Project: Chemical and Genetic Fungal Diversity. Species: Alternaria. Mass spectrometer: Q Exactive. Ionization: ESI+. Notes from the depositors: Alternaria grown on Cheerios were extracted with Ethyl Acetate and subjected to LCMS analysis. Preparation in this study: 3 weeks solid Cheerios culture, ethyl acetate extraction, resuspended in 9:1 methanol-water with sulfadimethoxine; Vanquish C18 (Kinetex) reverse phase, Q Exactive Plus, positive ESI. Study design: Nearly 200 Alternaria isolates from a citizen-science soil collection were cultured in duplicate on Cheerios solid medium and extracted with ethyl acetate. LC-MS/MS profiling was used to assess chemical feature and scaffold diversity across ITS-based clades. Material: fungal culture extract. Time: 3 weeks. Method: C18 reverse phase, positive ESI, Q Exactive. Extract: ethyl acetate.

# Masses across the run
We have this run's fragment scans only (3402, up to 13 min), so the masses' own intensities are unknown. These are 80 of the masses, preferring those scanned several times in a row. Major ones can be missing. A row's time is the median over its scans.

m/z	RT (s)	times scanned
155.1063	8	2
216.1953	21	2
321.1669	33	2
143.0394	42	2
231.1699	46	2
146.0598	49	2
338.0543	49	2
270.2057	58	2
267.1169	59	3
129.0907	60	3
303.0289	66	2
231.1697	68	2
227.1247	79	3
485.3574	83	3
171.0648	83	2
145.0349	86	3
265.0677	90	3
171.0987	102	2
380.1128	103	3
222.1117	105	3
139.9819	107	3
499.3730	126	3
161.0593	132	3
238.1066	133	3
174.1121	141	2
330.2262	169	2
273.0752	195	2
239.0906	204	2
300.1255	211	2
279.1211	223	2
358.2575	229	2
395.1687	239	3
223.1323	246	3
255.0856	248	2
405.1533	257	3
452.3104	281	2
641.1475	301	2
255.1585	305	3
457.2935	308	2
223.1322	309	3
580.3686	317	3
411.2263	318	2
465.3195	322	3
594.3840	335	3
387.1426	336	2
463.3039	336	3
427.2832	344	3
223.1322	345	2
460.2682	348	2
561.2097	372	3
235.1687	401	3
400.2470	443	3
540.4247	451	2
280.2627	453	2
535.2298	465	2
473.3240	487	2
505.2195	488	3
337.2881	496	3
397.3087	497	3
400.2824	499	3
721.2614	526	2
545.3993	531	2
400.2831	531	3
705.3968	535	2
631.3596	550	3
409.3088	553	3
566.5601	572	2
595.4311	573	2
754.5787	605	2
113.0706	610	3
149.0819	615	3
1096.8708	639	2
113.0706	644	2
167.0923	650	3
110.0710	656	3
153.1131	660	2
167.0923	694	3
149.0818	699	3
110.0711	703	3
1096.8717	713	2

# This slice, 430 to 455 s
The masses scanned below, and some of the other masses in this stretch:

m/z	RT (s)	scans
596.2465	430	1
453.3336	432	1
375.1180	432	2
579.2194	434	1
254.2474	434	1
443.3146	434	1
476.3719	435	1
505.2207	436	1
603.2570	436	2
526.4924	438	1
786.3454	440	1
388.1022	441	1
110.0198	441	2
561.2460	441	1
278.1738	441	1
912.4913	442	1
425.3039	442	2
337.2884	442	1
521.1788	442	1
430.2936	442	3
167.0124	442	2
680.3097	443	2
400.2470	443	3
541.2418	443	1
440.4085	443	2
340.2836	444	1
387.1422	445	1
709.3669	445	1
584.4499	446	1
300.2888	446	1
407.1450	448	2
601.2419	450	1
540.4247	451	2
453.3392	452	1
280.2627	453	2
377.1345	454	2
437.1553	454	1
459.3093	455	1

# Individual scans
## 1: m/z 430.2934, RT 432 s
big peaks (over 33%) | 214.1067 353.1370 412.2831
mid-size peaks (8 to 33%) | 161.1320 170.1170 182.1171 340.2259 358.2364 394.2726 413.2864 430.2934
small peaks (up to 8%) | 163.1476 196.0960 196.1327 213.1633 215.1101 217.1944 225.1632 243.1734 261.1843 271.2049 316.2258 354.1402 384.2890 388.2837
Level 2: C26H39NO4 | [M+H]+ | CCC(C)c1c(O)c(C(=O)C2C3C(C)CC(C)CC3C=CC2C2(C)OC2C)c(O)n1C.
Peak assignments: 161.1320 = C12H17+; 163.1476 = C12H19+; 170.1170 = C9H16NO2+ (piece *c1c(O)c(C(C)CC)n(C)c1O); 182.1171 = C10H16NO2+; 196.0960 = C10H14NO3+ (piece *C(=O)c1c(O)c(C(C)CC)n(C)c1O); 196.1327 = C11H18NO2+; 213.1633 = C16H21+; 214.1067 = C10H16NO4+; 217.1944 = C16H25+; 225.1632 = C17H21+; 243.1734 = C17H23O+; 261.1843 = C17H25O2+ (piece *C(=O)C1C2C(C)CC(C)CC2C=CC1C1(C)OC1C); 316.2258 = C20H30NO2+; 340.2259 = C22H30NO2+ loss of C4H10O2; 358.2364 = C22H32NO3+ (piece *C1C=CC2CC(C)CC(C)C2C1C(=O)c1c(O)c(C(C)CC)n(C)c1O); 384.2890 = C25H38NO2+ loss of CH2O2; 388.2837 = C24H38NO3+ loss of C2H2O; 394.2726 = C26H36NO2+ loss of 2 H2O; 412.2831 = C26H38NO3+ loss of H2O; 430.2934 = C26H40NO4+ precursor

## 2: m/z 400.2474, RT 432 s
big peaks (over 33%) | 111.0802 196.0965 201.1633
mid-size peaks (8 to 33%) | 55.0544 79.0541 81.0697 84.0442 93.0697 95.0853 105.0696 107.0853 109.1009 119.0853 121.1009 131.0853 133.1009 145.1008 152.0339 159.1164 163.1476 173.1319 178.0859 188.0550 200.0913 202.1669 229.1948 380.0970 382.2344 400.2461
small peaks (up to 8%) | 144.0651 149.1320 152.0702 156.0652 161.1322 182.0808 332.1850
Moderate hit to Altersetin, CC=CC=CC1C=CC2CC(C)CCC2C1(C)C(O)=C1C(=O)C(C(C)O)N=C1O; C24H33NO4 as [M+H]+. The formula is firmer than the structure. Alternative with the same formula: CC=CC=CC1C=CC2CC(C)CCC2C1(C)C(=O)c1c(O)[nH]c(C(C)O)c1O.
Peak assignments: 79.0541 = C6H7+; 81.0697 = C6H9+; 84.0442 = C4H6NO+; 93.0697 = C7H9+; 95.0853 = C7H11+; 105.0696 = C8H9+; 107.0853 = C8H11+; 109.1009 = C8H13+; 119.0853 = C9H11+; 121.1009 = C9H13+; 131.0853 = C10H11+; 133.1009 = C10H13+; 145.1008 = C11H13+; 152.0339 = C7H6NO3+; 152.0702 = C8H10NO2+; 156.0652 = C7H10NO3+; 159.1164 = C12H15+; 161.1322 = C12H17+; 163.1476 = C12H19+; 173.1319 = C13H17+; 178.0859 = C10H12NO2+; 182.0808 = C9H12NO3+; 196.0965 = C10H14NO3+; 201.1633 = C15H21+; 332.1850 = C19H26NO4+ loss of C5H8; 400.2461 = C24H34NO4+ precursor

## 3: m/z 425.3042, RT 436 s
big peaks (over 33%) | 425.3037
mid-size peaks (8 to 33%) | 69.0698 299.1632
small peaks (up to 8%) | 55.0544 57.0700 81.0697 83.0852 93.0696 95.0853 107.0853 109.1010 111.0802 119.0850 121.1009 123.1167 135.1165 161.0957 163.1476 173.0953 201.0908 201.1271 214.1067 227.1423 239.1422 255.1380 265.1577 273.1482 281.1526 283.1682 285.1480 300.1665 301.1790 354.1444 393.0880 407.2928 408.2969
Best ion formula, uncertain: C28H41O3+.
Peak assignments: 55.0544 = C4H7+; 57.0700 = C4H9+; 69.0698 = C5H9+; 81.0697 = C6H9+; 83.0852 = C6H11+; 93.0696 = C7H9+; 95.0853 = C7H11+; 107.0853 = C8H11+; 109.1010 = C8H13+; 111.0802 = C7H11O+; 119.0850 = C9H11+; 121.1009 = C9H13+; 123.1167 = C9H15+; 135.1165 = C10H15+; 161.0957 = C11H13O+; 163.1476 = C12H19+; 173.0953 = C12H13O+; 201.0908 = C13H13O2+; 201.1271 = C14H17O+; 227.1423 = C16H19O+; 239.1422 = C17H19O+; 255.1380 = C17H19O2+; 265.1577 = C19H21O+; 273.1482 = C17H21O3+; 281.1526 = C19H21O2+; 283.1682 = C19H23O2+; 285.1480 = C18H21O3+; 299.1632 = C19H23O3+; 301.1790 = C19H25O3+; 407.2928 = C28H39O2+ loss of H2O; 425.3037 = C28H41O3+ precursor

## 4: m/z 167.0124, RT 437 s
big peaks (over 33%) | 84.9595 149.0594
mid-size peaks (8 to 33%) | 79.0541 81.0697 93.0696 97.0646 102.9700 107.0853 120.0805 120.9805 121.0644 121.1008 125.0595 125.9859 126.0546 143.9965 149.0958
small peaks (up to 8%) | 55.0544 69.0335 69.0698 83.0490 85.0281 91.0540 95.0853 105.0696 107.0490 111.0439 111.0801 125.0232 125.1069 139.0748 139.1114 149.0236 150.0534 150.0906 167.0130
Low-mass fragments fit 69.0335 C4H5O+, 55.0544 C4H7+. No confident formula. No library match.

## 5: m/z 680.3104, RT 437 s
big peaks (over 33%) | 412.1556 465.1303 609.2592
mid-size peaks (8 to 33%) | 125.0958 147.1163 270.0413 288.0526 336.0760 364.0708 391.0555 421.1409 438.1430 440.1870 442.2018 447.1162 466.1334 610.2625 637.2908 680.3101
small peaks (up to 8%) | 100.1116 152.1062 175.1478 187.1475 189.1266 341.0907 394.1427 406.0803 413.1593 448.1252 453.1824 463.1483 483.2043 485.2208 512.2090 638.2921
Low-mass fragments fit 147.1163 C11H15+, 125.0958 C8H13O+. No confident formula. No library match.

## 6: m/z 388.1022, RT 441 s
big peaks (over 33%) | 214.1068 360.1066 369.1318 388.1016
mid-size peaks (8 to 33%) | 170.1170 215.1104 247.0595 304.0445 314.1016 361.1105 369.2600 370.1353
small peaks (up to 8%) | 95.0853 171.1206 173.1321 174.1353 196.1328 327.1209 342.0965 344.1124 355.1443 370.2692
Neutral losses: CO to 360.1066, C2H2O3 to 314.1016. Low-mass fragments fit 173.1321 C13H17+, 170.1170 C9H16NO2+. No confident formula. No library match.

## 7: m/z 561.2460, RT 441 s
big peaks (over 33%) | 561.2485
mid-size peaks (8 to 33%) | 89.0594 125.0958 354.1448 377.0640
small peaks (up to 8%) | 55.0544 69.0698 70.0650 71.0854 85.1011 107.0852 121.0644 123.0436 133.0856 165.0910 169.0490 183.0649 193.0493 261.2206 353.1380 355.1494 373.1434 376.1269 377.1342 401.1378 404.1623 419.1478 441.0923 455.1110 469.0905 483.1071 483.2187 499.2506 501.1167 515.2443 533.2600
Low-mass fragments fit 165.0910 C10H13O2+, 133.0856 C6H13O3+, 125.0958 C8H13O+, 123.0436 C7H7O2+, 121.0644 C8H9O+, 107.0852 C8H11+, 89.0594 C4H9O2+, 85.1011 C6H13+, 71.0854 C5H11+, 70.0650 C4H8N+, 69.0698 C5H9+, 55.0544 C4H7+. Often a marker: 133.0856 (polyethylene glycol unit), 89.0594 (polyethylene glycol unit); isomers are possible. Candidate ion formulas, none certain: C25H41N2O10S+ 0.20. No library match.

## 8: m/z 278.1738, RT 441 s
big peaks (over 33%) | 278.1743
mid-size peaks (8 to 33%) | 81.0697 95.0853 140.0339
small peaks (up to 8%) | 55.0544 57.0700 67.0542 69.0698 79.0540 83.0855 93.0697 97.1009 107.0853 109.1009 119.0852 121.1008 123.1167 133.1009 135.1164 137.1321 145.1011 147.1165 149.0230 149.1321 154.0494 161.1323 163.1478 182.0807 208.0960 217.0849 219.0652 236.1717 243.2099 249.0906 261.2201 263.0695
Ion C16H24NO3+, likely [M+H]+ of C16H23NO3; structure open.
Peak assignments: 55.0544 = C4H7+; 57.0700 = C4H9+; 67.0542 = C5H7+; 69.0698 = C5H9+; 79.0540 = C6H7+; 81.0697 = C6H9+; 83.0855 = C6H11+; 93.0697 = C7H9+; 95.0853 = C7H11+; 97.1009 = C7H13+; 107.0853 = C8H11+; 109.1009 = C8H13+; 119.0852 = C9H11+; 121.1008 = C9H13+; 123.1167 = C9H15+; 133.1009 = C10H13+; 135.1164 = C10H15+; 137.1321 = C10H17+; 140.0339 = C6H6NO3+; 145.1011 = C11H13+; 147.1165 = C11H15+; 149.0230 = C8H5O3+; 149.1321 = C11H17+; 154.0494 = C7H8NO3+; 161.1323 = C12H17+; 163.1478 = C12H19+; 182.0807 = C9H12NO3+ loss of C7H12; 208.0960 = C11H14NO3+ loss of C5H10; 278.1743 = C16H24NO3+ precursor
Candidates for C16H23NO3 [M+H]+, with the chance of each: 0.18 Cordypyridone B, C=CC1(C)CC(C)CC(C)C1c1c(O)ccn(O)c1=O; 0.08 CC1CC(C)C2c3c(ccn(O)c3=O)OC(C)C2(C)C1; 0.04 Asperpyridone A, COn1ccc2c(c1=O)C1C(C)CC(C)CC1C(C)O2; 0.04 Hypocrellutin A, CC1CC(C)C2c3c(ccn(O)c3=O)OC(C)(C1)C2C; 0.03 Methyl pyridoxatin, C=CC1CC(C)CC(C)C1c1c(O)ccn(OC)c1=O; 0.63 none of these

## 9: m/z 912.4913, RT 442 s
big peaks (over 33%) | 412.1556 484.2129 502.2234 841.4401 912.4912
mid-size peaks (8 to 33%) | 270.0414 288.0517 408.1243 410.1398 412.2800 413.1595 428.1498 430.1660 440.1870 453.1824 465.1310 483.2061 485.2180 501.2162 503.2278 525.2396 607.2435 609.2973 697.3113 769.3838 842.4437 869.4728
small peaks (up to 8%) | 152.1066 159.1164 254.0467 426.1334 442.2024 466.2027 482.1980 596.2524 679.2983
Low-mass fragments fit 159.1164 C12H15+, 152.1066 C9H14NO+. No confident formula. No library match.

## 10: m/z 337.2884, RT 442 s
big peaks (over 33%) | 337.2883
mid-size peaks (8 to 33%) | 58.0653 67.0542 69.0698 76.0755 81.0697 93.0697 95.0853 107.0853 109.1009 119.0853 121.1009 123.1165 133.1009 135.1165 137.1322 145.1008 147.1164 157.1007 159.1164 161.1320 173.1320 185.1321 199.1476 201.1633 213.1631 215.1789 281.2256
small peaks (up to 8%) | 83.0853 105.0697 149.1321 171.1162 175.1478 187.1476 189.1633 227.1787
Best ion formula, uncertain: C25H37+.
Peak assignments: 67.0542 = C5H7+; 69.0698 = C5H9+; 81.0697 = C6H9+; 83.0853 = C6H11+; 93.0697 = C7H9+; 95.0853 = C7H11+; 105.0697 = C8H9+; 107.0853 = C8H11+; 109.1009 = C8H13+; 119.0853 = C9H11+; 121.1009 = C9H13+; 123.1165 = C9H15+; 133.1009 = C10H13+; 135.1165 = C10H15+; 137.1322 = C10H17+; 145.1008 = C11H13+; 147.1164 = C11H15+; 149.1321 = C11H17+; 157.1007 = C12H13+; 159.1164 = C12H15+; 161.1320 = C12H17+; 171.1162 = C13H15+; 173.1320 = C13H17+; 175.1478 = C13H19+; 185.1321 = C14H17+; 187.1476 = C14H19+; 189.1633 = C14H21+; 199.1476 = C15H19+; 201.1633 = C15H21+; 213.1631 = C16H21+; 215.1789 = C16H23+; 227.1787 = C17H23+; 281.2256 = C21H29+ loss of C4H8; 337.2883 = C25H37+ precursor

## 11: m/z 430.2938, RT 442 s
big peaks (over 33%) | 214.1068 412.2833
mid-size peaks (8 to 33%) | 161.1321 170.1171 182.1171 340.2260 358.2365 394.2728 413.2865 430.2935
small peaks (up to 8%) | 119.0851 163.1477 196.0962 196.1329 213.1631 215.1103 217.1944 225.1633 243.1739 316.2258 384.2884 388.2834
Level 2: C26H39NO4 | [M+H]+ | Cn1c(O)c(C(=O)C2C3C(C)CC(C)CC3C=CC2C2(C)OC2C)c(O)c1C(C)CC.
Peak assignments: 119.0851 = C9H11+; 161.1321 = C12H17+; 163.1477 = C12H19+; 170.1171 = C9H16NO2+ (piece *c1c(O)c(C(C)CC)n(C)c1O); 182.1171 = C10H16NO2+; 196.0962 = C10H14NO3+ (piece *C(=O)c1c(O)c(C(C)CC)n(C)c1O); 196.1329 = C11H18NO2+; 213.1631 = C16H21+; 214.1068 = C10H16NO4+; 217.1944 = C16H25+; 225.1633 = C17H21+; 243.1739 = C17H23O+; 316.2258 = C20H30NO2+; 340.2260 = C22H30NO2+ loss of C4H10O2; 358.2365 = C22H32NO3+ (piece *C1C=CC2CC(C)CC(C)C2C1C(=O)c1c(O)c(C(C)CC)n(C)c1O); 384.2884 = C25H38NO2+ loss of CH2O2; 388.2834 = C24H38NO3+ loss of C2H2O; 394.2728 = C26H36NO2+ loss of 2 H2O; 412.2833 = C26H38NO3+ loss of H2O; 430.2935 = C26H40NO4+ precursor

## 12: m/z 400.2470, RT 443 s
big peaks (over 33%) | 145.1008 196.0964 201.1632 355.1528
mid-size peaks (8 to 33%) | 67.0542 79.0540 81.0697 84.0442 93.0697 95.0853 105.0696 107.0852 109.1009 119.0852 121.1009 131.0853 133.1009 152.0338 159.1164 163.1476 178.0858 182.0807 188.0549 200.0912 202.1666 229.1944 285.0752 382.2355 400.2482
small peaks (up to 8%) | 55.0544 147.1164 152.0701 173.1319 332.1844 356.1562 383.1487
Likely Altersetin, CC=CC=CC1C=CC2CC(C)CCC2C1(C)C(O)=C1C(=O)NC(C(C)O)C1=O (C24H33NO4, [M+H]+). Class: Pyrrolines.
Peak assignments: 55.0544 = C4H7+; 67.0542 = C5H7+ (piece *C=CC=CC); 79.0540 = C6H7+; 81.0697 = C6H9+; 84.0442 = C4H6NO+; 93.0697 = C7H9+; 95.0853 = C7H11+; 105.0696 = C8H9+; 107.0852 = C8H11+; 109.1009 = C8H13+; 119.0852 = C9H11+; 121.1009 = C9H13+; 131.0853 = C10H11+; 133.1009 = C10H13+; 145.1008 = C11H13+; 147.1164 = C11H15+; 152.0338 = C7H6NO3+; 152.0701 = C8H10NO2+; 159.1164 = C12H15+; 163.1476 = C12H19+; 173.1319 = C13H17+; 178.0858 = C10H12NO2+; 182.0807 = C9H12NO3+; 196.0964 = C10H14NO3+; 200.0912 = C9H14NO4+; 201.1632 = C15H21+; 229.1944 = C17H25+ (piece *C1(C)C(C=CC=CC)C=CC2CC(C)CCC21); 332.1844 = C19H26NO4+ (piece *C1C=CC2CC(C)CCC2C1(C)C(O)=C1C(=O)NC(C(C)O)C1=O); 382.2355 = C24H32NO3+ loss of H2O; 400.2482 = C24H34NO4+ precursor
Candidates for C24H33NO4 [M+H]+, with the chance of each: 0.79 Altersetin, CC=CC=CC1C=CC2CC(C)CCC2C1(C)C(O)=C1C(=O)NC(C(C)O)C1=O; 0.10 CC=CC=CC1C=CC2CC(C)CCC2C1(C)C(O)=C1C(=O)C(CO)N(C)C1=O; 0.11 none of these

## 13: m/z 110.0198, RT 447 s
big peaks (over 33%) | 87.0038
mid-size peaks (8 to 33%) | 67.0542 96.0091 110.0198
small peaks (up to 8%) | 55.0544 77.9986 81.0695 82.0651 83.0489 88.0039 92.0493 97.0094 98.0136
Reads as inorganic or metal-containing ion. A better scan would help confirm this.

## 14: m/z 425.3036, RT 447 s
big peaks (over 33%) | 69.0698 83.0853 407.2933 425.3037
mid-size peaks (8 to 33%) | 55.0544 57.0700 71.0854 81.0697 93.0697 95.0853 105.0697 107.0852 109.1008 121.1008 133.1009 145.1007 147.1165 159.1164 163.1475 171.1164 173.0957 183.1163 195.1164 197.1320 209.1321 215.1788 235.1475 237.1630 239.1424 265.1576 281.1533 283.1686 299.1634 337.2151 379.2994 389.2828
Ion formula C28H41O3+; adduct and structure open. Class: Steroids and steroid derivatives.
Peak assignments: 55.0544 = C4H7+; 57.0700 = C4H9+; 69.0698 = C5H9+; 71.0854 = C5H11+; 81.0697 = C6H9+; 83.0853 = C6H11+; 93.0697 = C7H9+; 95.0853 = C7H11+; 105.0697 = C8H9+; 107.0852 = C8H11+; 109.1008 = C8H13+; 121.1008 = C9H13+; 133.1009 = C10H13+; 145.1007 = C11H13+; 147.1165 = C11H15+; 159.1164 = C12H15+; 163.1475 = C12H19+; 171.1164 = C13H15+; 173.0957 = C12H13O+; 183.1163 = C14H15+; 195.1164 = C15H15+; 197.1320 = C15H17+; 209.1321 = C16H17+; 215.1788 = C16H23+; 235.1475 = C18H19+; 237.1630 = C18H21+; 239.1424 = C17H19O+; 265.1576 = C19H21O+; 281.1533 = C19H21O2+; 283.1686 = C19H23O2+; 299.1634 = C19H23O3+; 337.2151 = C23H29O2+ loss of C5H12O; 379.2994 = C27H39O+ loss of CH2O2; 389.2828 = C28H37O+ loss of 2 H2O; 407.2933 = C28H39O2+ loss of H2O; 425.3037 = C28H41O3+ precursor

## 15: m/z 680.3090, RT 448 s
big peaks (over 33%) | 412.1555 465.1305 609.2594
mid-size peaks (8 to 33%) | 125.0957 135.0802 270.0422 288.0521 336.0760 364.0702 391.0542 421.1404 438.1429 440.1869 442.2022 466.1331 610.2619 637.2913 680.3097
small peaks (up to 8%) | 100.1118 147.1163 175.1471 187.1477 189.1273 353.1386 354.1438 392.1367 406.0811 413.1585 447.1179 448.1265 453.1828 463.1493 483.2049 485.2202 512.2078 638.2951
Low-mass fragments fit 147.1163 C11H15+, 135.0802 C9H11O+, 125.0957 C8H13O+. Candidate ion formulas, none certain: C34H50NO11S+ 0.30. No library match.

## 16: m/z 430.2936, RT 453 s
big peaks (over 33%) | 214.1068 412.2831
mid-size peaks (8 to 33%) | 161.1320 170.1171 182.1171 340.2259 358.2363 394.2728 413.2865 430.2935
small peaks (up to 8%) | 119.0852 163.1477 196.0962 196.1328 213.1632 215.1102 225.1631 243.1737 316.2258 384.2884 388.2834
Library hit: Cn1c(O)c(C(=O)C2C3C(C)CC(C)CC3C=CC2C2(C)OC2C)c(O)c1C(C)CC; C26H39NO4; [M+H]+.
Peak assignments: 119.0852 = C9H11+; 161.1320 = C12H17+; 163.1477 = C12H19+; 170.1171 = C9H16NO2+ (piece *c1c(O)c(C(C)CC)n(C)c1O); 182.1171 = C10H16NO2+; 196.0962 = C10H14NO3+ (piece *C(=O)c1c(O)c(C(C)CC)n(C)c1O); 196.1328 = C11H18NO2+; 213.1632 = C16H21+; 214.1068 = C10H16NO4+; 225.1631 = C17H21+; 243.1737 = C17H23O+; 316.2258 = C20H30NO2+; 340.2259 = C22H30NO2+ loss of C4H10O2; 358.2363 = C22H32NO3+ (piece *C1C=CC2CC(C)CC(C)C2C1C(=O)c1c(O)c(C(C)CC)n(C)c1O); 384.2884 = C25H38NO2+ loss of CH2O2; 388.2834 = C24H38NO3+ loss of C2H2O; 394.2728 = C26H36NO2+ loss of 2 H2O; 412.2831 = C26H38NO3+ loss of H2O; 430.2935 = C26H40NO4+ precursor

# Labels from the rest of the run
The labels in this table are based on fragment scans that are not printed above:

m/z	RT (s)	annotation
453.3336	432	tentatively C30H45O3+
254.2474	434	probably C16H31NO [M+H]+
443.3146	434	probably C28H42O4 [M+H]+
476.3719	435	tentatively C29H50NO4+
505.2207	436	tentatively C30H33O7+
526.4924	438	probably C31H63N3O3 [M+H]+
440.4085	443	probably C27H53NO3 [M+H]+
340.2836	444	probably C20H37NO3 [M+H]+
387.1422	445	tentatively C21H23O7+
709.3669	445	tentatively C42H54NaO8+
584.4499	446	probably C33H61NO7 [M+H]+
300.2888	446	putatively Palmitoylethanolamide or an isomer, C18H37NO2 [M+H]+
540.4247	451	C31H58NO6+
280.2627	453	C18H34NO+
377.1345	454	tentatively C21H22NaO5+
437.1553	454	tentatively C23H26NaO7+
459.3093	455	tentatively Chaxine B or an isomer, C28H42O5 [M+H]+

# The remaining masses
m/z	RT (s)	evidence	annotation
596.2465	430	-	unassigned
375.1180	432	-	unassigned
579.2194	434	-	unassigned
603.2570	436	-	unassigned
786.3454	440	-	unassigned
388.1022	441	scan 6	unassigned
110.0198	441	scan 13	probably an inorganic or metal-containing ion
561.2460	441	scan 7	unassigned
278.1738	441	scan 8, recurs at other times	probably C16H23NO3 [M+H]+ (perhaps background, or a peak's tail)
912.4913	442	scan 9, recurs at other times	unassigned (perhaps background, or a peak's tail)
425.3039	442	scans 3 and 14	tentatively C28H41O3+
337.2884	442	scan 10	tentatively C25H37+
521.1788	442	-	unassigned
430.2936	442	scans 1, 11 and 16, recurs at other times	putatively CCC(C)c1c(O)c(C(=O)C2C3C(C)CC(C)CC3C=CC2C2(C)OC2C)c(O)n1C, C26H39NO4 [M+H]+ (perhaps background, or a peak's tail)
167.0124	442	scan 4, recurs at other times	unassigned (perhaps background, or a peak's tail)
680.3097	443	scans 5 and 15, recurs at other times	unassigned (perhaps background, or a peak's tail)
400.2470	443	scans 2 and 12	likely Altersetin, C24H33NO4 [M+H]+
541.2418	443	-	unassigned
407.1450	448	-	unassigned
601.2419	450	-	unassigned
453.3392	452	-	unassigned